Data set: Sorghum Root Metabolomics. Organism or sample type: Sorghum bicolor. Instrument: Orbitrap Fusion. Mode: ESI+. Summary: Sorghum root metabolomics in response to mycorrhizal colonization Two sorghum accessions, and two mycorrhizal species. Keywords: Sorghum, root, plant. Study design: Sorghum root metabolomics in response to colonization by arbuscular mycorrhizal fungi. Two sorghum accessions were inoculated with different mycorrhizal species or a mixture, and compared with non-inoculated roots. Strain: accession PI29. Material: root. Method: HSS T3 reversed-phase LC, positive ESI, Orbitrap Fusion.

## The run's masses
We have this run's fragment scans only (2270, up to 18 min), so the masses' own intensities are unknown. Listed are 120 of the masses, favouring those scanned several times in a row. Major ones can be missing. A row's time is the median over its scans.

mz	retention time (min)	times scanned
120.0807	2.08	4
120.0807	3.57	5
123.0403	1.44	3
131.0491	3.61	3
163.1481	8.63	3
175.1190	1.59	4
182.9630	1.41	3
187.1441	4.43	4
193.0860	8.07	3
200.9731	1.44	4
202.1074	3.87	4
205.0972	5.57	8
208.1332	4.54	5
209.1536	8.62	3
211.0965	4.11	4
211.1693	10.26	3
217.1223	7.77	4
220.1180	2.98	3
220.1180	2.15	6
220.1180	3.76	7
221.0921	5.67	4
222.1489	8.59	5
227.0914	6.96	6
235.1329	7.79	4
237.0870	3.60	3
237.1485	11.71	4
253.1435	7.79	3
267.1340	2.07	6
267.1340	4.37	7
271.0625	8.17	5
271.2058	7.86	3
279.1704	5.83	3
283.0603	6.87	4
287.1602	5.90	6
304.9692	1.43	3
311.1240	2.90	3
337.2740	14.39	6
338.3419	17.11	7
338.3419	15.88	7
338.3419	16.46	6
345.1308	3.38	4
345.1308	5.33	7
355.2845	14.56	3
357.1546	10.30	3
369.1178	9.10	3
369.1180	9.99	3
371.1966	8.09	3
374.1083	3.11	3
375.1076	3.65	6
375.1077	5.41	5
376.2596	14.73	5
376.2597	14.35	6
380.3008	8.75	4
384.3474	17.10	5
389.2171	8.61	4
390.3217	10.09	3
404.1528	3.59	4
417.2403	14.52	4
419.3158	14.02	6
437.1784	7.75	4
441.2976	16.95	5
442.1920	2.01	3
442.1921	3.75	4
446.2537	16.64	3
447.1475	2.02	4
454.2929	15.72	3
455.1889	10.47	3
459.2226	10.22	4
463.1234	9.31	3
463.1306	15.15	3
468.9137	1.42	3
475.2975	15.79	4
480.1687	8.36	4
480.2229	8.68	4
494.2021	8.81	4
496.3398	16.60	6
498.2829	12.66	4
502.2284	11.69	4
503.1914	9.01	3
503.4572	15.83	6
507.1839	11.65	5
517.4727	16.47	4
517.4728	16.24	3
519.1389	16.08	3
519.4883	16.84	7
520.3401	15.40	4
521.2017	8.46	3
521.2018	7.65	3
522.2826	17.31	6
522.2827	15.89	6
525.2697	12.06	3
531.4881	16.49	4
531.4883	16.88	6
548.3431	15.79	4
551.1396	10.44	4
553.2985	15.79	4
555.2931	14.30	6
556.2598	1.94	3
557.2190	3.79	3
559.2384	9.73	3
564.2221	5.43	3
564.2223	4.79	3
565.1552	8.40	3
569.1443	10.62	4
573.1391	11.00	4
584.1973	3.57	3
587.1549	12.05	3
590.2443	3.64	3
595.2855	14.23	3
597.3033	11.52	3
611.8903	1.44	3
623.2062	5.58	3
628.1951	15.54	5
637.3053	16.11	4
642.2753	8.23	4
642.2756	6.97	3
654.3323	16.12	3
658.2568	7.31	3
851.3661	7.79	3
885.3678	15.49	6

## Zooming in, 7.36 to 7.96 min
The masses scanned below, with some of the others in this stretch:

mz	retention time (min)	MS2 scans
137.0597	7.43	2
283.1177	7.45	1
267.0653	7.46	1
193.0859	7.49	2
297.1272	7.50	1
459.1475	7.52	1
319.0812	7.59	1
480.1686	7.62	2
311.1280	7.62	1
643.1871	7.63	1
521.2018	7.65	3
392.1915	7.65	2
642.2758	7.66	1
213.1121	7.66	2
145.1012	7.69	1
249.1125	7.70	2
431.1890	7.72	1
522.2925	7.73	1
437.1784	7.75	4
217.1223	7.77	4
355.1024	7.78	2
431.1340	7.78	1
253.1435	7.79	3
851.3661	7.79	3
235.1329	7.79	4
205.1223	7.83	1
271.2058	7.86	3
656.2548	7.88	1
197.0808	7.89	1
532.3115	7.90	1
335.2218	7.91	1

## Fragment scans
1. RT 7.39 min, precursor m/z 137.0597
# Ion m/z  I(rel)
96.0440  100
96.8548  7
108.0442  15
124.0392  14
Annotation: Ion C8H9O2+, likely [M+H]+ of C8H8O2; structure open. Some main peaks are unassigned, so the spectrum may be mixed.

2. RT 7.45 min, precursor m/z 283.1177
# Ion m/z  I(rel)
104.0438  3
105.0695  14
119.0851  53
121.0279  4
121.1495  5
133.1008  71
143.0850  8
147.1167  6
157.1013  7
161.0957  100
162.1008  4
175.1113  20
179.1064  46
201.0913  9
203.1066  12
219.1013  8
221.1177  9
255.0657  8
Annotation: Peaks explained: 179.1064 C11H15O2+, 175.1113 C12H15O+, 161.0957 C11H13O+, 133.1008 C10H13+, 119.0851 C9H11+, 105.0695 C8H9+. The ion is C14H19O6+. (p = 1.00)

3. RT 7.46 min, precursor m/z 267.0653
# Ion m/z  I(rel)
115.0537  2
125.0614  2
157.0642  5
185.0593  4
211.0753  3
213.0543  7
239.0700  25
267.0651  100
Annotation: The ion is C16H11O4+. (p = 1.00)

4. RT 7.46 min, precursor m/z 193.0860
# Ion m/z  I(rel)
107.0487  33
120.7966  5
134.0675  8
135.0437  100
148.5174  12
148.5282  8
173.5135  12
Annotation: Ion C11H13O3+, likely [M+H]+ of C11H12O3; structure open. (p = 0.94).
Candidates for C11H12O3 [M+H]+, with the chance of each: Piperonyl acetone, CC(=O)CCc1ccc2c(c1)OCO2 34%; Helional, CC(C=O)Cc1ccc2c(c1)OCO2 6%; something else 60%

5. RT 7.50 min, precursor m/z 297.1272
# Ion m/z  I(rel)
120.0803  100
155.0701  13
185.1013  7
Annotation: Ion C14H21N2O3S+, likely [M+H]+ of C14H20N2O3S; structure open. A better scan would help confirm this. (p = 0.76).
Candidates for C14H20N2O3S [M+H]+, with the chance of each: H-Phe-Met-OH, CSCCC(NC(=O)C(N)Cc1ccccc1)C(=O)O 29%; something else 71%

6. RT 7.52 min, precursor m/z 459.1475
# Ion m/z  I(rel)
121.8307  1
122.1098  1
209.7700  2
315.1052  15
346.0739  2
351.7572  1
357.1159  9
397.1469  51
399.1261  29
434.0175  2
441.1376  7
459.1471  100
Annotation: Precursor loses C2H4O2 to 399.1261. Ion C18H28NaO12+, likely [M+Na]+ of C18H28O12; structure open. (p = 0.82)

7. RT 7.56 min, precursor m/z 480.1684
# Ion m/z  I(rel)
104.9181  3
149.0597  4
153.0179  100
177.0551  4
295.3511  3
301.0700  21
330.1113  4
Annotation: Best ion formula, uncertain: C23H30NO8S+. A better scan would help confirm this. (p = 0.78)

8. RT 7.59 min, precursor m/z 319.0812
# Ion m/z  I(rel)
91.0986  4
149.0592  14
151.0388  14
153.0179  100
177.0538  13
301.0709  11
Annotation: Ion C16H15O7+, likely [M+H]+ of C16H14O7; structure open. (p = 0.97)

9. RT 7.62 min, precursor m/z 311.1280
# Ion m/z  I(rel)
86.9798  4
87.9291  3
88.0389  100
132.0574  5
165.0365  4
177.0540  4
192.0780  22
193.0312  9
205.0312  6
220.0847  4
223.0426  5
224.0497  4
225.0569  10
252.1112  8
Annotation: The ion is C19H19O4+. A better scan would help confirm this. Some main peaks are unassigned, so the spectrum may be mixed.

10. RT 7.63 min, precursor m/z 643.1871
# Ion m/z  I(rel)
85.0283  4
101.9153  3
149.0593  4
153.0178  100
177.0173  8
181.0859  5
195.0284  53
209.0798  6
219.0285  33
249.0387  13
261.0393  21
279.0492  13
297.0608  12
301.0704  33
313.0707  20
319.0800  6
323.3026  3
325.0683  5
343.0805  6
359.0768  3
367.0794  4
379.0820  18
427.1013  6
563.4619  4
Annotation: Ion C28H35O17+, likely [M+H]+ of C28H34O17; structure open. (p = 0.92) Class: Flavonoids.

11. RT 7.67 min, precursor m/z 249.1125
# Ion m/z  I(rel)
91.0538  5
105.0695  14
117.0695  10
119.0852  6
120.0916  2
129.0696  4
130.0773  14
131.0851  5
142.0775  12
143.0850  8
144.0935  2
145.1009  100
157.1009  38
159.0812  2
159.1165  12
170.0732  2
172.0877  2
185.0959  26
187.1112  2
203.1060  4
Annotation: Ion C14H17O4+, likely [M+H]+ of C14H16O4; structure open. (p = 0.72)

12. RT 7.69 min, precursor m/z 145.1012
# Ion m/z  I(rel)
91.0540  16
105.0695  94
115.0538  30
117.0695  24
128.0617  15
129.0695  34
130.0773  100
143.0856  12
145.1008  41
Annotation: Assigned ions: 129.0695 C10H9+, 115.0538 C9H7+, 105.0695 C8H9+. The ion is C11H13+. (p = 1.00)

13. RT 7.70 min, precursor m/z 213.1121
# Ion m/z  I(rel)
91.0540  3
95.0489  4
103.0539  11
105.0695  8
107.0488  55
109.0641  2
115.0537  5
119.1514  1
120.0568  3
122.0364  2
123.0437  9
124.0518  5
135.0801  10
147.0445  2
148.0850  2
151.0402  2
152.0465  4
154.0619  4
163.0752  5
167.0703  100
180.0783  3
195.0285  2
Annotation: Ion C11H17O4+, likely [M+H]+ of C11H16O4; structure open. (p = 0.99) Class: Phenols.

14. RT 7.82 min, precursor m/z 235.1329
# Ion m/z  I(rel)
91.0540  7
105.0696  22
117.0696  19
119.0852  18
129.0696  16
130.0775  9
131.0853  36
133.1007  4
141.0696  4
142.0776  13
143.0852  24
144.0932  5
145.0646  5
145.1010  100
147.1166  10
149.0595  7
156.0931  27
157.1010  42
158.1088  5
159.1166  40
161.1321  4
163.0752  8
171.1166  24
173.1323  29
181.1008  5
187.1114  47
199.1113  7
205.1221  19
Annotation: Assigned ions: 187.1114 C13H15O+, 159.1166 C12H15+, 157.1010 C12H13+, 145.1010 C11H13+. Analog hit: 10,12-dihydroxy-9-methyl-4,13-dimethylene-6-oxatricyclo[7.4.0.0<3,7>]tridecan- 5-one | C=C1C(=O)OC2CC3(C)C(O)CC(O)C(=C)C3CC12 | [M+H-H2O]+ | delta -12.0000 | -C. Ion formula C14H19O3+. The formula is firmer than the structure.

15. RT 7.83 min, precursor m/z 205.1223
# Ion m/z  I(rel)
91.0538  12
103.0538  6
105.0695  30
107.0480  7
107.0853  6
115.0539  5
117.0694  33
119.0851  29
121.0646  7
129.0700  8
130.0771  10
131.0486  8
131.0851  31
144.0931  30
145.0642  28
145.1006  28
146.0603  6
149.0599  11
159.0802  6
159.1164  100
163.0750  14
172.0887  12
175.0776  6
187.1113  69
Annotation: The ion is C13H17O2+. (p = 1.00)

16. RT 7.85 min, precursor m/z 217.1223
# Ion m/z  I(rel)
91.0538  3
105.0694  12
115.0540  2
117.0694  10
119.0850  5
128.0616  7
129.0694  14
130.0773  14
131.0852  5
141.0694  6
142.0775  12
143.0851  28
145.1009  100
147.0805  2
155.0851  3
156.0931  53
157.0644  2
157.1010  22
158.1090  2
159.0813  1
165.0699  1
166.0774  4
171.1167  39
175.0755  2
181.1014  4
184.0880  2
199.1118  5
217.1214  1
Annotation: Assigned ions: 171.1167 C13H15+, 157.1010 C12H13+, 145.1009 C11H13+, 143.0851 C11H11+. The ion is C14H17O2+. (p = 1.00)

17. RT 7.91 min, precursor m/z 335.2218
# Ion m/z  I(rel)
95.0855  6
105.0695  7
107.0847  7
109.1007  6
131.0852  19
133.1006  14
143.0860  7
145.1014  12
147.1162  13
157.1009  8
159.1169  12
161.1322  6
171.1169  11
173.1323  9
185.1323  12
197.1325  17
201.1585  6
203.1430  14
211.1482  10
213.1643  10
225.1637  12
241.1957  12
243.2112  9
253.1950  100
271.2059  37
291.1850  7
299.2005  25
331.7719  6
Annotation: Precursor loses 2 H2O to 299.2005, CH2O2 + H2O to 271.2059. Ion C20H31O4+, likely [M+H]+ of C20H30O4; structure open. (p = 0.86)

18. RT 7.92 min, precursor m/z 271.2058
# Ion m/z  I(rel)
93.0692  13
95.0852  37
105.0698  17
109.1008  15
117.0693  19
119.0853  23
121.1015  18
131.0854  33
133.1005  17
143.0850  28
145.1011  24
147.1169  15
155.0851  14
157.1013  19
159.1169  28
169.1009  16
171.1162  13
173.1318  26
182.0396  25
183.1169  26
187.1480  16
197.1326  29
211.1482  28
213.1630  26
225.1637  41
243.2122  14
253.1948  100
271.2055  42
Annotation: Fragments: 253.1948 C19H25+, 225.1637 C17H21+, 95.0852 C7H11+. The ion is C19H27O+. (p = 1.00)

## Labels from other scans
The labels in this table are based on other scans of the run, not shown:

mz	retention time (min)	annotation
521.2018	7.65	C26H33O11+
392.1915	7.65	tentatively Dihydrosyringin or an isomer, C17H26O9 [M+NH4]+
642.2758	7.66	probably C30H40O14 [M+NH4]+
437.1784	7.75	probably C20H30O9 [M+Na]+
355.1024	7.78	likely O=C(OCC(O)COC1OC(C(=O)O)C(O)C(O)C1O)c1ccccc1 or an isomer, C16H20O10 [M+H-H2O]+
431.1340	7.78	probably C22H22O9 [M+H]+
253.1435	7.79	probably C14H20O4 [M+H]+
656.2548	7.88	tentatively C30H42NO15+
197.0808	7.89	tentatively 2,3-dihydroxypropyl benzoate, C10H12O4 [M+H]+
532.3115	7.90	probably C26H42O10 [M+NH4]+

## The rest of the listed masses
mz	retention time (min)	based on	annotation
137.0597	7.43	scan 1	probably C8H8O2 [M+H]+ (the spectrum may be mixed)
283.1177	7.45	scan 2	C14H19O6+
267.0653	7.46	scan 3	C16H11O4+
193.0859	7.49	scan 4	probably C11H12O3 [M+H]+
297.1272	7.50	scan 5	probably C14H20N2O3S [M+H]+
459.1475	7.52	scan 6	probably C18H28O12 [M+Na]+
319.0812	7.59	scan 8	probably C16H14O7 [M+H]+
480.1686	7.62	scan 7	tentatively C23H30NO8S+
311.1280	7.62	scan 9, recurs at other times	probably C19H19O4+ (the spectrum may be mixed) (perhaps background, or a peak's tail)
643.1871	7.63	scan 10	probably C28H34O17 [M+H]+
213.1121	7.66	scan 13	probably C11H16O4 [M+H]+
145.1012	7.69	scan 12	C11H13+
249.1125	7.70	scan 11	probably C14H16O4 [M+H]+
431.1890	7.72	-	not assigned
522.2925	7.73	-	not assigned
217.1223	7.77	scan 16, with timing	probably [M+H-2H2O]+ of the molecule that gives 253.1435 (C14H20O4)
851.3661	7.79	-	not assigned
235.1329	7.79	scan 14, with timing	probably [M+H-H2O]+ of the molecule that gives 253.1435 (C14H20O4)
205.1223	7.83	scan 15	C13H17O2+
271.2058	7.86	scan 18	C19H27O+
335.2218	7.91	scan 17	probably C20H30O4 [M+H]+

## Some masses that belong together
- At 7.79 min, 3 masses probably come from one molecule, C14H20O4: 253.1435 [M+H]+, 235.1329 [M+H-H2O]+ and 217.1223 [M+H-2H2O]+.